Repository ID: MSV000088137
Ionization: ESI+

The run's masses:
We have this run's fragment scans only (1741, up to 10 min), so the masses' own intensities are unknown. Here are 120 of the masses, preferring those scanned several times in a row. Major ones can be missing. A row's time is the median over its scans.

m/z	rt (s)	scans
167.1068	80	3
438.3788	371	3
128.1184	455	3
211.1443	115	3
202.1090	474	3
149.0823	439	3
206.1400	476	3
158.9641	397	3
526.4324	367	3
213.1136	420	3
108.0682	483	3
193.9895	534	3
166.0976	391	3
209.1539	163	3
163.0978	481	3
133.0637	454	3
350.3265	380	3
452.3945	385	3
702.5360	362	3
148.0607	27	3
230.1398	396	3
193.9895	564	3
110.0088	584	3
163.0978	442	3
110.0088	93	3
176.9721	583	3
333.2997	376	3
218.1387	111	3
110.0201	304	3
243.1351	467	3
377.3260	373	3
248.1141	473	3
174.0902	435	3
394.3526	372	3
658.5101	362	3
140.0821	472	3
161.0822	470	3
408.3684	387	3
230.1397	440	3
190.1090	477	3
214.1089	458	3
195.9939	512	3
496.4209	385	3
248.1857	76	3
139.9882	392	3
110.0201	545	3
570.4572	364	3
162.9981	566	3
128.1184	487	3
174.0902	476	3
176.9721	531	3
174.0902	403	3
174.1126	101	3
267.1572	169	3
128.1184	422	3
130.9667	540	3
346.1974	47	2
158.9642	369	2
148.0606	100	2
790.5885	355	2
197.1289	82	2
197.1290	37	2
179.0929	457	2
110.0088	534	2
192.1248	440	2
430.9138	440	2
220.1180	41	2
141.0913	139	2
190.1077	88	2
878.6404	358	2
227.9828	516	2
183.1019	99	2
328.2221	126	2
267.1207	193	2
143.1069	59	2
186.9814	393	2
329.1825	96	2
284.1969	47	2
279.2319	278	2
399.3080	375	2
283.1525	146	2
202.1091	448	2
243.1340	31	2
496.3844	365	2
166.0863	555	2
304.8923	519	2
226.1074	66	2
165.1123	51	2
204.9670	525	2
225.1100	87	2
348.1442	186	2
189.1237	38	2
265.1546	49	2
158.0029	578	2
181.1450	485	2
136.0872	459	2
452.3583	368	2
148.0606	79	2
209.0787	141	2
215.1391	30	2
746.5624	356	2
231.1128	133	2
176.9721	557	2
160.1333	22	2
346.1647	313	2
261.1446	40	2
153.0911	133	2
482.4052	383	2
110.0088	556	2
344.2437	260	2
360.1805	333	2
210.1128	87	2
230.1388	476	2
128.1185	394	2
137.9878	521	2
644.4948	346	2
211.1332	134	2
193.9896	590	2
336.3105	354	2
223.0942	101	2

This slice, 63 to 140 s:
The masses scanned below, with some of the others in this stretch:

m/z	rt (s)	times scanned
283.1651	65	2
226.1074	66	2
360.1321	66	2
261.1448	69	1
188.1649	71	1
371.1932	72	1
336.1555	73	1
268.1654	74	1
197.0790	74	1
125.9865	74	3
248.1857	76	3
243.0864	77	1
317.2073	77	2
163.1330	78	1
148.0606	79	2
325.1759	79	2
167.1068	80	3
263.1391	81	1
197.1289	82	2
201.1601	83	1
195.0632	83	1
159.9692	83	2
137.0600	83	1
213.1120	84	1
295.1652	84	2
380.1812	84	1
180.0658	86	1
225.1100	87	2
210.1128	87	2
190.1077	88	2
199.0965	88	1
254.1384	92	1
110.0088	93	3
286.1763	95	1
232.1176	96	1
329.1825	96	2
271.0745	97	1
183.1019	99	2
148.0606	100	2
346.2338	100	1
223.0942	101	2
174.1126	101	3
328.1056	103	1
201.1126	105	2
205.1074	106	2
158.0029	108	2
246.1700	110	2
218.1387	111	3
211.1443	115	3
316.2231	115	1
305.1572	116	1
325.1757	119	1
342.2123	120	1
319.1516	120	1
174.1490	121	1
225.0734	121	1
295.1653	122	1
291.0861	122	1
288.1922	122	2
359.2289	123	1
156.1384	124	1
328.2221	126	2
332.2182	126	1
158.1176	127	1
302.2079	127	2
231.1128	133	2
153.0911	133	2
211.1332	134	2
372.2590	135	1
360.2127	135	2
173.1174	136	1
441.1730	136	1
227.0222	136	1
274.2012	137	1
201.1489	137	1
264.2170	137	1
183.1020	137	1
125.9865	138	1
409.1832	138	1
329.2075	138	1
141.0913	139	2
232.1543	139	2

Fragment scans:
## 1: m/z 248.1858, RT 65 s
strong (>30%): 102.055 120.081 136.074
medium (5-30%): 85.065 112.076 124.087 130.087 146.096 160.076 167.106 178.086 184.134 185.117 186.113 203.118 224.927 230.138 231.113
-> Tentative composition C12H26NO4+.
Annotated peaks: 85.065 C5H9O+; 102.055 C4H8NO2+; 112.076 C6H10NO+; 120.081 C8H10N+; 130.087 C6H12NO2+; 146.096 C10H12N+; 167.106 C10H15O2+; 184.134 C10H18NO2+; 185.117 C10H17O3+; 186.113 C9H16NO3+

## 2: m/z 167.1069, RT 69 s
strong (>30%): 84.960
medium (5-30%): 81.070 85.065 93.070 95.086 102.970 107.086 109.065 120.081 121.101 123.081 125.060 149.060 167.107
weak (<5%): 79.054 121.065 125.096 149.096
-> Mass differences fit C2H4O2 to 107.086. By mass alone: 125.060 C7H9O2+, 123.081 C8H11O+, 121.101 C9H13+, 120.081 C8H10N+, 109.065 C7H9O+, 107.086 C8H11+, 95.086 C7H11+, 93.070 C7H9+, 85.065 C5H9O+, 81.070 C6H9+. Commonly read as 120.081 (phenylalanine immonium), though other structures fit.

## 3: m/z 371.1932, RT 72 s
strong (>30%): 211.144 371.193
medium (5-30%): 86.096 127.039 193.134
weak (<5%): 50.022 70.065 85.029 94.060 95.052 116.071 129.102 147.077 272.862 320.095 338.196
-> By mass alone: 147.077 C5H11N2O3+, 127.039 C6H7O3+, 116.071 C5H10NO2+, 86.096 C5H12N+, 85.029 C4H5O2+, 70.065 C4H8N+. Commonly read as 86.096 (leucine or isoleucine immonium), though other structures fit.

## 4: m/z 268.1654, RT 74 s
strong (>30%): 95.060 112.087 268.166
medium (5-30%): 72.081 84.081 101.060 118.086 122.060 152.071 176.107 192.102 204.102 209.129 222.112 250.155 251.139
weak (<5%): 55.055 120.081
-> Ion C13H22N3O3+, likely [M+H]+ of C13H21N3O3; structure open.
Candidates for C13H21N3O3 [M+H]+, with the chance of each: O=C(O)CCCCCCC(=O)NCCc1cnc[nH]1 (in silico), p=0.16; none of these, p=0.84
Annotated peaks: 55.055 C4H7+; 72.081 C4H10N+; 84.081 C5H10N+; 95.060 C5H7N2+; 101.060 C5H9O2+; 112.087 C5H10N3+; 118.086 C5H12NO2+; 120.081 C8H10N+; 122.060 C7H8NO+; 152.071 C8H10NO2+; 176.107 C11H14NO+; 192.102 C11H14NO2+; 204.102 C12H14NO2+; 209.129 C11H17N2O2+; 222.112 C12H16NO3+; 250.155 C13H20N3O2+; 251.139 C13H19N2O3+; 268.166 C13H22N3O3+ (precursor)

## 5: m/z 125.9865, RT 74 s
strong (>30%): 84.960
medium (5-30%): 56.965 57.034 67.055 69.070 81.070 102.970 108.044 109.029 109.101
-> Probably not a sample metabolite as such: calcium adduct ion, CaC3H4NO2+.

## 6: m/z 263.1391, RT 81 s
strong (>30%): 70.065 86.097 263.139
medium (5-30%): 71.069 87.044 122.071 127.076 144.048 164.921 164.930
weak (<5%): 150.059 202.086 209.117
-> Ion C14H19N2O3+, likely [M+H]+ of C14H18N2O3; structure open.
Candidates for C14H18N2O3 [M+H]+, with the chance of each: Prolylyphenylalanine, O=C(O)C(Cc1ccccc1)NC(=O)C1CCCN1, p=0.44; none of these, p=0.56
Annotated peaks: 70.065 C4H8N+; 86.097 C5H12N+; 87.044 C4H7O2+; 127.076 C7H11O2+; 202.086 C12H12NO2+; 209.117 C12H17O3+; 263.139 C14H19N2O3+ (precursor)

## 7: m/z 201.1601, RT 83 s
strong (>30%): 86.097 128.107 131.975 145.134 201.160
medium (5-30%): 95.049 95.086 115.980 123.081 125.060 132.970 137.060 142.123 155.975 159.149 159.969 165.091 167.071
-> Ion C10H21N2O2+, likely [M+H]+ of C10H20N2O2; structure open. Class: Carboxylic acids and derivatives.
Candidates for C10H20N2O2 [M+H]+, with the chance of each: CCC(=O)NCCCCCNC(C)=O (in silico), p=0.13; none of these, p=0.87
Annotated peaks: 86.097 C5H12N+; 95.049 C6H7O+; 95.086 C7H11+; 123.081 C8H11O+; 128.107 C7H14NO+; 142.123 C8H16NO+; 145.134 C7H17N2O+; 159.149 C8H19N2O+; 201.160 C10H21N2O2+ (precursor)

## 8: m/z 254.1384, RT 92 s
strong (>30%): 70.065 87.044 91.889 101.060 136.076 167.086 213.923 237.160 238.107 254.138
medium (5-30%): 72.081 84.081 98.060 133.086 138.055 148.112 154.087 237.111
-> Ion C13H20NO4+, likely [M+H]+ of C13H19NO4; structure open. This scan alone may not settle the call.
Candidates for C13H19NO4 [M+H]+, with the chance of each: 2-(dimethylamino)ethyl 2-(4-methoxyphenoxy)acetate, COc1ccc(OCC(=O)OCCN(C)C)cc1, p=0.17; none of these, p=0.83
Annotated peaks: 70.065 C4H8N+; 72.081 C4H10N+; 84.081 C5H10N+; 87.044 C4H7O2+; 98.060 C5H8NO+; 101.060 C5H9O2+; 133.086 C6H13O3+; 136.076 C8H10NO+; 138.055 C7H8NO2+; 148.112 C10H14N+; 154.087 C8H12NO2+; 238.107 C12H16NO4+; 254.138 C13H20NO4+ (precursor)

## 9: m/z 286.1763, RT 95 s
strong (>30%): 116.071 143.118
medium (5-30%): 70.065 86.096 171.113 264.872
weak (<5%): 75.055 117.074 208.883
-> Level 3: related to the [M+H]+ ion of H-Ile-Pro-OH, CCC(C)C(N)C(=O)N1CCCC1C(=O)O, with +C2H3NO (+57.0215 Da). Formula C13H23N3O4, [M+H]+. Treat the relationship as a lead only.
Annotated peaks: 70.065 C4H8N+; 86.096 C5H12N+; 116.071 C5H10NO2+; 143.118 C7H15N2O+

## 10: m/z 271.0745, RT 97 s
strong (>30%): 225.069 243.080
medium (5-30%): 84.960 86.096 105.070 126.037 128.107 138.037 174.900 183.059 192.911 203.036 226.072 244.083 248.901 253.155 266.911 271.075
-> Tentative composition C11H15N2O4S+.
Annotated peaks: 86.096 C5H12N+; 105.070 C8H9+; 126.037 C6H8NS+; 138.037 C7H8NS+; 183.059 C8H11N2OS+; 225.069 C10H13N2O2S+; 243.080 C10H15N2O3S+; 271.075 C11H15N2O4S+ (precursor)

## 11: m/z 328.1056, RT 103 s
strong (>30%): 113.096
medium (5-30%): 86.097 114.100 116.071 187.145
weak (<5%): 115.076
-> Formula candidates: C14H19ClN3O4+, score 0.11. By mass alone: 116.071 C5H10NO2+, 113.096 C7H13O+, 86.097 C5H12N+.

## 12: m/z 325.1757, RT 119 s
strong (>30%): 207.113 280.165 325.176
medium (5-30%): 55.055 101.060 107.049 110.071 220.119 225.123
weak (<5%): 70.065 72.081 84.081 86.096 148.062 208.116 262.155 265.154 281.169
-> Tentative composition C16H25N2O5+. This scan alone may not settle the call.

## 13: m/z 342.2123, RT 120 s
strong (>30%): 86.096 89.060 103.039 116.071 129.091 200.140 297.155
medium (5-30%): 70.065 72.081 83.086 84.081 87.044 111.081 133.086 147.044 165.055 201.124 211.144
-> Formula candidates: C14H32NO8+, score 0.43. Mass differences fit C2H7N to 297.155. By mass alone: 133.086 C6H13O3+, 129.091 C7H13O2+, 116.071 C5H10NO2+, 111.081 C7H11O+, 103.039 C4H7O3+, 89.060 C4H9O2+, 87.044 C4H7O2+, 86.096 C5H12N+, 84.081 C5H10N+, 83.086 C6H11+, 72.081 C4H10N+, 70.065 C4H8N+. Commonly read as 133.086 (polyethylene glycol unit), 89.060 (polyethylene glycol unit), 86.096 (leucine or isoleucine immonium), though other structures fit.

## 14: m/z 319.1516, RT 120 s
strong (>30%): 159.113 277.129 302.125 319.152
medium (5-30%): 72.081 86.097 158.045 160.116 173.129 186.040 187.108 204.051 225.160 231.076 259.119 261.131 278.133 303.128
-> Tentative composition C14H19N6O3+. This scan alone may not settle the call.
Annotated peaks: 72.081 C4H10N+; 86.097 C5H12N+; 159.113 C7H15N2O2+; 187.108 C8H15N2O3+; 204.051 C8H6N5O2+; 231.076 C12H11N2O3+; 259.119 C13H15N4O2+; 277.129 C13H17N4O3+; 302.125 C14H16N5O3+; 319.152 C14H19N6O3+ (precursor)

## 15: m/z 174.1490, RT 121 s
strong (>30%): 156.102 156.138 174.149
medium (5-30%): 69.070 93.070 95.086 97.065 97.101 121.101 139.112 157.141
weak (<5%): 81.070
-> [M+H]+ of C9H19NO2; best candidate, uncertain: 9-aminononanoic acid, NCCCCCCCCC(=O)O.
Candidates for C9H19NO2 [M+H]+, with the chance of each: 9-aminononanoic acid, NCCCCCCCCC(=O)O, p=0.67; none of these, p=0.33
Annotated peaks: 69.070 C5H9+; 81.070 C6H9+; 93.070 C7H9+; 95.086 C7H11+; 97.065 C6H9O+; 97.101 C7H13+; 121.101 C9H13+; 139.112 C9H15O+; 156.138 C9H18NO+; 174.149 C9H20NO2+ (precursor)

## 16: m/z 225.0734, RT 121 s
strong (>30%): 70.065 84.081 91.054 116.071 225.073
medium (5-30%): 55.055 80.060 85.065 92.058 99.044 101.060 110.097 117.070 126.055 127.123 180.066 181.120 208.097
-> By mass alone: 116.071 C5H10NO2+, 101.060 C5H9O2+, 99.044 C5H7O2+, 85.065 C5H9O+, 70.065 C4H8N+, 55.055 C4H7+. Commonly read as 70.065 (proline immonium), though other structures fit.

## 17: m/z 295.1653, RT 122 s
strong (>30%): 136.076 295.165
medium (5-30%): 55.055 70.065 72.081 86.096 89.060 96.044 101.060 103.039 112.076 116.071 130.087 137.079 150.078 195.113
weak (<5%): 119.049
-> Ion C15H23N2O4+, likely [M+H]+ of C15H22N2O4; structure open.
Candidates for C15H22N2O4 [M+H]+, with the chance of each: H-Tyr-Ile-OH, CCC(C)C(NC(=O)C(N)Cc1ccc(O)cc1)C(=O)O, p=0.11; H-Tyr-Leu-OH, CC(C)CC(NC(=O)C(N)Cc1ccc(O)cc1)C(=O)O, p=0.10; none of these, p=0.79
Annotated peaks: 55.055 C4H7+; 70.065 C4H8N+; 72.081 C4H10N+; 86.096 C5H12N+; 96.044 C5H6NO+; 101.060 C5H9O2+; 103.039 C4H7O3+; 112.076 C6H10NO+; 116.071 C5H10NO2+; 119.049 C8H7O+; 130.087 C6H12NO2+; 136.076 C8H10NO+; 195.113 C10H15N2O2+; 295.165 C15H23N2O4+ (precursor)

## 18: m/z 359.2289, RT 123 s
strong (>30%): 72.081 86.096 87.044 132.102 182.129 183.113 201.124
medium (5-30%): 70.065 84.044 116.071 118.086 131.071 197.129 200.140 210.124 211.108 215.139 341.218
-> Tentatively Gln-Val-Leu, CC(C)CC(NC(=O)C(NC(=O)C(N)CCC(N)=O)C(C)C)C(=O)O or a related isomer (C16H30N4O5, [M+H]+).
Candidates for C16H30N4O5 [M+H]+, with the chance of each: Gln-Val-Leu, CC(C)CC(NC(=O)C(NC(=O)C(N)CCC(N)=O)C(C)C)C(=O)O, p=0.33; Gln-Val-Ile, CCC(C)C(NC(=O)C(NC(=O)C(N)CCC(N)=O)C(C)C)C(=O)O, p=0.12; none of these, p=0.55
Annotated peaks: 70.065 C4H8N+; 72.081 C4H10N+; 84.044 C4H6NO+; 86.096 C5H12N+; 87.044 C4H7O2+; 116.071 C5H10NO2+; 118.086 C5H12NO2+; 131.071 C6H11O3+; 132.102 C6H14NO2+; 182.129 C9H16N3O+; 183.113 C9H15N2O2+; 197.129 C10H17N2O2+; 200.140 C9H18N3O2+; 201.124 C9H17N2O3+; 210.124 C10H16N3O2+; 211.108 C10H15N2O3+; 215.139 C10H19N2O3+; 341.218 C16H29N4O4+

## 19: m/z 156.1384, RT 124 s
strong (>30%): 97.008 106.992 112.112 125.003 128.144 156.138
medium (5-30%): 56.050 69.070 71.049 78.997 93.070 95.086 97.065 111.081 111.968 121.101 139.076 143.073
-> Elutes with scan 15, and together they fit one molecule, C9H19NO2, as [M+H]+ there and [M+H-H2O]+ here. The ion is then C9H18NO+.

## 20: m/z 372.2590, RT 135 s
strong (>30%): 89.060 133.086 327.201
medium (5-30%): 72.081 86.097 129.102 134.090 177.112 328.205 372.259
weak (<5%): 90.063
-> Ion C16H38NO8+, likely [M+NH4]+ of C16H34O8; structure open.
Annotated peaks: 89.060 C4H9O2+; 133.086 C6H13O3+; 177.112 C8H17O4+; 327.201 C14H31O8+; 372.259 C16H38NO8+ (precursor)

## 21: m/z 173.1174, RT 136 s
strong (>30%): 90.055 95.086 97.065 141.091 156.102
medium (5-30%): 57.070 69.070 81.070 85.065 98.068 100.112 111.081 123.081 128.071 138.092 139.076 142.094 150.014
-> Ion C9H17O3+, likely [M+H]+ of C9H16O3; structure open.
Annotated peaks: 57.070 C4H9+; 69.070 C5H9+; 81.070 C6H9+; 85.065 C5H9O+; 95.086 C7H11+; 97.065 C6H9O+; 111.081 C7H11O+; 123.081 C8H11O+; 139.076 C8H11O2+; 141.091 C8H13O2+

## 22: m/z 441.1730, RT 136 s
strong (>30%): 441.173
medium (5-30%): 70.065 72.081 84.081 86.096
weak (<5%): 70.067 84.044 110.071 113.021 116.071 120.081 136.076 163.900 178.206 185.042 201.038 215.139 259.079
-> Formula candidates: C17H25N6O8+, score 0.12. By mass alone: 136.076 C8H10NO+, 120.081 C8H10N+, 116.071 C5H10NO2+, 110.071 C5H8N3+, 86.096 C5H12N+, 84.081 C5H10N+, 84.044 C4H6NO+, 72.081 C4H10N+, 70.065 C4H8N+. Commonly read as 136.076 (tyrosine immonium), 120.081 (phenylalanine immonium), 110.071 (histidine immonium), though other structures fit.

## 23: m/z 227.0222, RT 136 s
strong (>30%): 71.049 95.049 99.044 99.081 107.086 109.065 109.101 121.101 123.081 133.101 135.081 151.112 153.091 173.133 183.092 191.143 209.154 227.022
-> By mass alone: 99.044 C5H7O2+, 95.049 C6H7O+, 71.049 C4H7O+.

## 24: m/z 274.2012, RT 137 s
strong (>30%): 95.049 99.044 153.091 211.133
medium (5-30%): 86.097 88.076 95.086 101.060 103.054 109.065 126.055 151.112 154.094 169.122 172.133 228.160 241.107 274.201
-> Tentative composition C14H28NO4+.
Annotated peaks: 95.049 C6H7O+; 95.086 C7H11+; 99.044 C5H7O2+; 101.060 C5H9O2+; 103.054 C8H7+; 109.065 C7H9O+; 169.122 C10H17O2+; 172.133 C9H18NO2+; 211.133 C12H19O3+; 228.160 C12H22NO3+; 274.201 C14H28NO4+ (precursor)

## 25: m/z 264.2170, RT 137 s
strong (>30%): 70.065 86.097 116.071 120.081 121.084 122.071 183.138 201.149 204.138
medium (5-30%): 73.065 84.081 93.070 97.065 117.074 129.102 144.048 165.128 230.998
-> Tentative composition C13H30NO4+.
Annotated peaks: 73.065 C4H9O+; 93.070 C7H9+; 97.065 C6H9O+; 165.128 C11H17O+; 183.138 C11H19O2+; 201.149 C11H21O3+

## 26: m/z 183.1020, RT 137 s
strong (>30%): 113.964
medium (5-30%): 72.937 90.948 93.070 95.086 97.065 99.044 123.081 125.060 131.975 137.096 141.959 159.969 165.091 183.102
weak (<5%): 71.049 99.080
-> Ion C10H15O3+, likely [M+H]+ of C10H14O3; structure open. Some main peaks are unassigned, so the spectrum may be mixed.

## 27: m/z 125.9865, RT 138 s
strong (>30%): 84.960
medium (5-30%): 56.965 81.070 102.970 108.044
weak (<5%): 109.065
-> Probably not a sample metabolite as such: calcium adduct ion, CaC3H4NO2+.

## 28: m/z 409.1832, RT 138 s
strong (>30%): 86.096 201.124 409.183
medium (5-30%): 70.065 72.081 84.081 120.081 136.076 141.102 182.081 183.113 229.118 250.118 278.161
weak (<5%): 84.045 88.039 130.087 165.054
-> Formula candidates: C17H25N6O6+, score 0.25. By mass alone: 141.102 C7H13N2O+, 136.076 C8H10NO+, 130.087 C6H12NO2+, 120.081 C8H10N+, 88.039 C3H6NO2+, 86.096 C5H12N+, 84.081 C5H10N+, 84.045 C4H6NO+, 72.081 C4H10N+, 70.065 C4H8N+. Commonly read as 136.076 (tyrosine immonium), 120.081 (phenylalanine immonium), 86.096 (leucine or isoleucine immonium), though other structures fit.

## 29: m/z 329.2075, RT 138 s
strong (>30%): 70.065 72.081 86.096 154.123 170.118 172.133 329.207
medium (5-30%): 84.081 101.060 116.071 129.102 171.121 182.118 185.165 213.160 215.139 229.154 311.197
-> Ion C16H29N2O5+, likely [M+H]+ of C16H28N2O5; structure open. Class: Carboxylic acids and derivatives.
Annotated peaks: 70.065 C4H8N+; 72.081 C4H10N+; 84.081 C5H10N+; 86.096 C5H12N+; 101.060 C5H9O2+; 116.071 C5H10NO2+; 129.102 C6H13N2O+; 154.123 C9H16NO+; 170.118 C9H16NO2+; 172.133 C9H18NO2+; 182.118 C10H16NO2+; 185.165 C10H21N2O+; 213.160 C11H21N2O2+; 215.139 C10H19N2O3+; 229.154 C11H21N2O3+; 311.197 C16H27N2O4+; 329.207 C16H29N2O5+ (precursor)

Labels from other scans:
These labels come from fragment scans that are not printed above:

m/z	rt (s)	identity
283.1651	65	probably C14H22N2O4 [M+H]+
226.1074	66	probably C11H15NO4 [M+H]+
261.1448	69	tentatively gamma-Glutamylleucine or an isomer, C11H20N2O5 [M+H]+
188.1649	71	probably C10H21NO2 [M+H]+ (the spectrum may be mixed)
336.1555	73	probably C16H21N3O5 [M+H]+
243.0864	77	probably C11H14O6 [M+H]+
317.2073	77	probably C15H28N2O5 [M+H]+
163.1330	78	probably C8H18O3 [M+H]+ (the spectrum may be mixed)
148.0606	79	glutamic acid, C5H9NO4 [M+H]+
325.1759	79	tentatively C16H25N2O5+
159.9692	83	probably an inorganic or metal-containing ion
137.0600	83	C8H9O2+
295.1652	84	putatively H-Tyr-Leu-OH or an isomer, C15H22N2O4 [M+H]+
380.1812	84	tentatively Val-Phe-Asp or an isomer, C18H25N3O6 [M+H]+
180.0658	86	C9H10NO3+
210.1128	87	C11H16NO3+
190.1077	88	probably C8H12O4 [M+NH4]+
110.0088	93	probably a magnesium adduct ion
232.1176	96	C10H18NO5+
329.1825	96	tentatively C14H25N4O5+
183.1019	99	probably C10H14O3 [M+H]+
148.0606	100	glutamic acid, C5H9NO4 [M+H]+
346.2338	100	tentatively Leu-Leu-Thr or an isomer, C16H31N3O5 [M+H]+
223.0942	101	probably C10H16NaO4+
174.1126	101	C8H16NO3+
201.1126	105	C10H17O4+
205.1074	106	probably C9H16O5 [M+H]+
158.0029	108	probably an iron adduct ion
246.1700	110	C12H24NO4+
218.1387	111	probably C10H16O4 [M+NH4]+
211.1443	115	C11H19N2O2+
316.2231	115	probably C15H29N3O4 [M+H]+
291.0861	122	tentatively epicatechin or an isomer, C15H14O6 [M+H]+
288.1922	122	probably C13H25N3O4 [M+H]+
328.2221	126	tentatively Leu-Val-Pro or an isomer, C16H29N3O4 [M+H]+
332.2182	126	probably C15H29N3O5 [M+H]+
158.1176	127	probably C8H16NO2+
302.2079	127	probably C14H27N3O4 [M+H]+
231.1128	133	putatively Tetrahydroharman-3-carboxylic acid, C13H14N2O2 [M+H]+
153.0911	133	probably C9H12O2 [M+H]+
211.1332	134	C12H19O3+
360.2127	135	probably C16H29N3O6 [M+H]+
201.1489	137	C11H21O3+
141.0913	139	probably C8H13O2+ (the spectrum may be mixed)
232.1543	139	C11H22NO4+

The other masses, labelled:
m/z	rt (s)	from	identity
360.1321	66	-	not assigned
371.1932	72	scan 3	not assigned
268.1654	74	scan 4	probably C13H21N3O3 [M+H]+
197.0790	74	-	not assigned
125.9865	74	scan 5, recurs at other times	probably a calcium adduct ion (perhaps background, or a peak's tail)
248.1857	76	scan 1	tentatively C12H26NO4+
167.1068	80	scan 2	not assigned
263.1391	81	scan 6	probably C14H18N2O3 [M+H]+
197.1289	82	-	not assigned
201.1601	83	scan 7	probably C10H20N2O2 [M+H]+
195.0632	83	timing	probably [M+Na]+ of the molecule that gives 190.1077 (C8H12O4)
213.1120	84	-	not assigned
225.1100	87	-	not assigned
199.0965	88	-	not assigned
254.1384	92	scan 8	probably C13H19NO4 [M+H]+
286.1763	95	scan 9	probably C13H23N3O4 [M+H]+
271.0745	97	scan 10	tentatively C11H15N2O4S+
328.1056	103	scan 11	not assigned
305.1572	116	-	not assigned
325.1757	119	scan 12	tentatively C16H25N2O5+
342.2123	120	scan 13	not assigned
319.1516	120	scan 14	tentatively C14H19N6O3+
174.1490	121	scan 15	tentatively 9-aminononanoic acid, C9H19NO2 [M+H]+
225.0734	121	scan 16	not assigned
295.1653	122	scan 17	probably C15H22N2O4 [M+H]+
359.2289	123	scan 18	tentatively Gln-Val-Leu or an isomer, C16H30N4O5 [M+H]+
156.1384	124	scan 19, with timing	probably [M+H-H2O]+ of the molecule that gives 174.1490 (tentatively 9-aminononanoic acid)
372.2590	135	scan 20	probably C16H34O8 [M+NH4]+
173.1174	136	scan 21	probably C9H16O3 [M+H]+
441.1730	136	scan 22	not assigned
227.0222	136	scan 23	not assigned
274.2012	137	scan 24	tentatively C14H28NO4+
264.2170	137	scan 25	tentatively C13H30NO4+
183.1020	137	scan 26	probably C10H14O3 [M+H]+ (the spectrum may be mixed)
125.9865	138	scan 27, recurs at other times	probably a calcium adduct ion (perhaps background, or a peak's tail)
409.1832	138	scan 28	not assigned
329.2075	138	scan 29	probably C16H28N2O5 [M+H]+

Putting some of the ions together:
- At 88 s, 2 masses probably come from one molecule, C8H12O4: 190.1077 [M+NH4]+ and 195.0632 [M+Na]+.
- At 121 s, 2 masses probably come from one molecule, tentatively 9-aminononanoic acid (C9H19NO2): 174.1490 [M+H]+ and 156.1384 [M+H-H2O]+.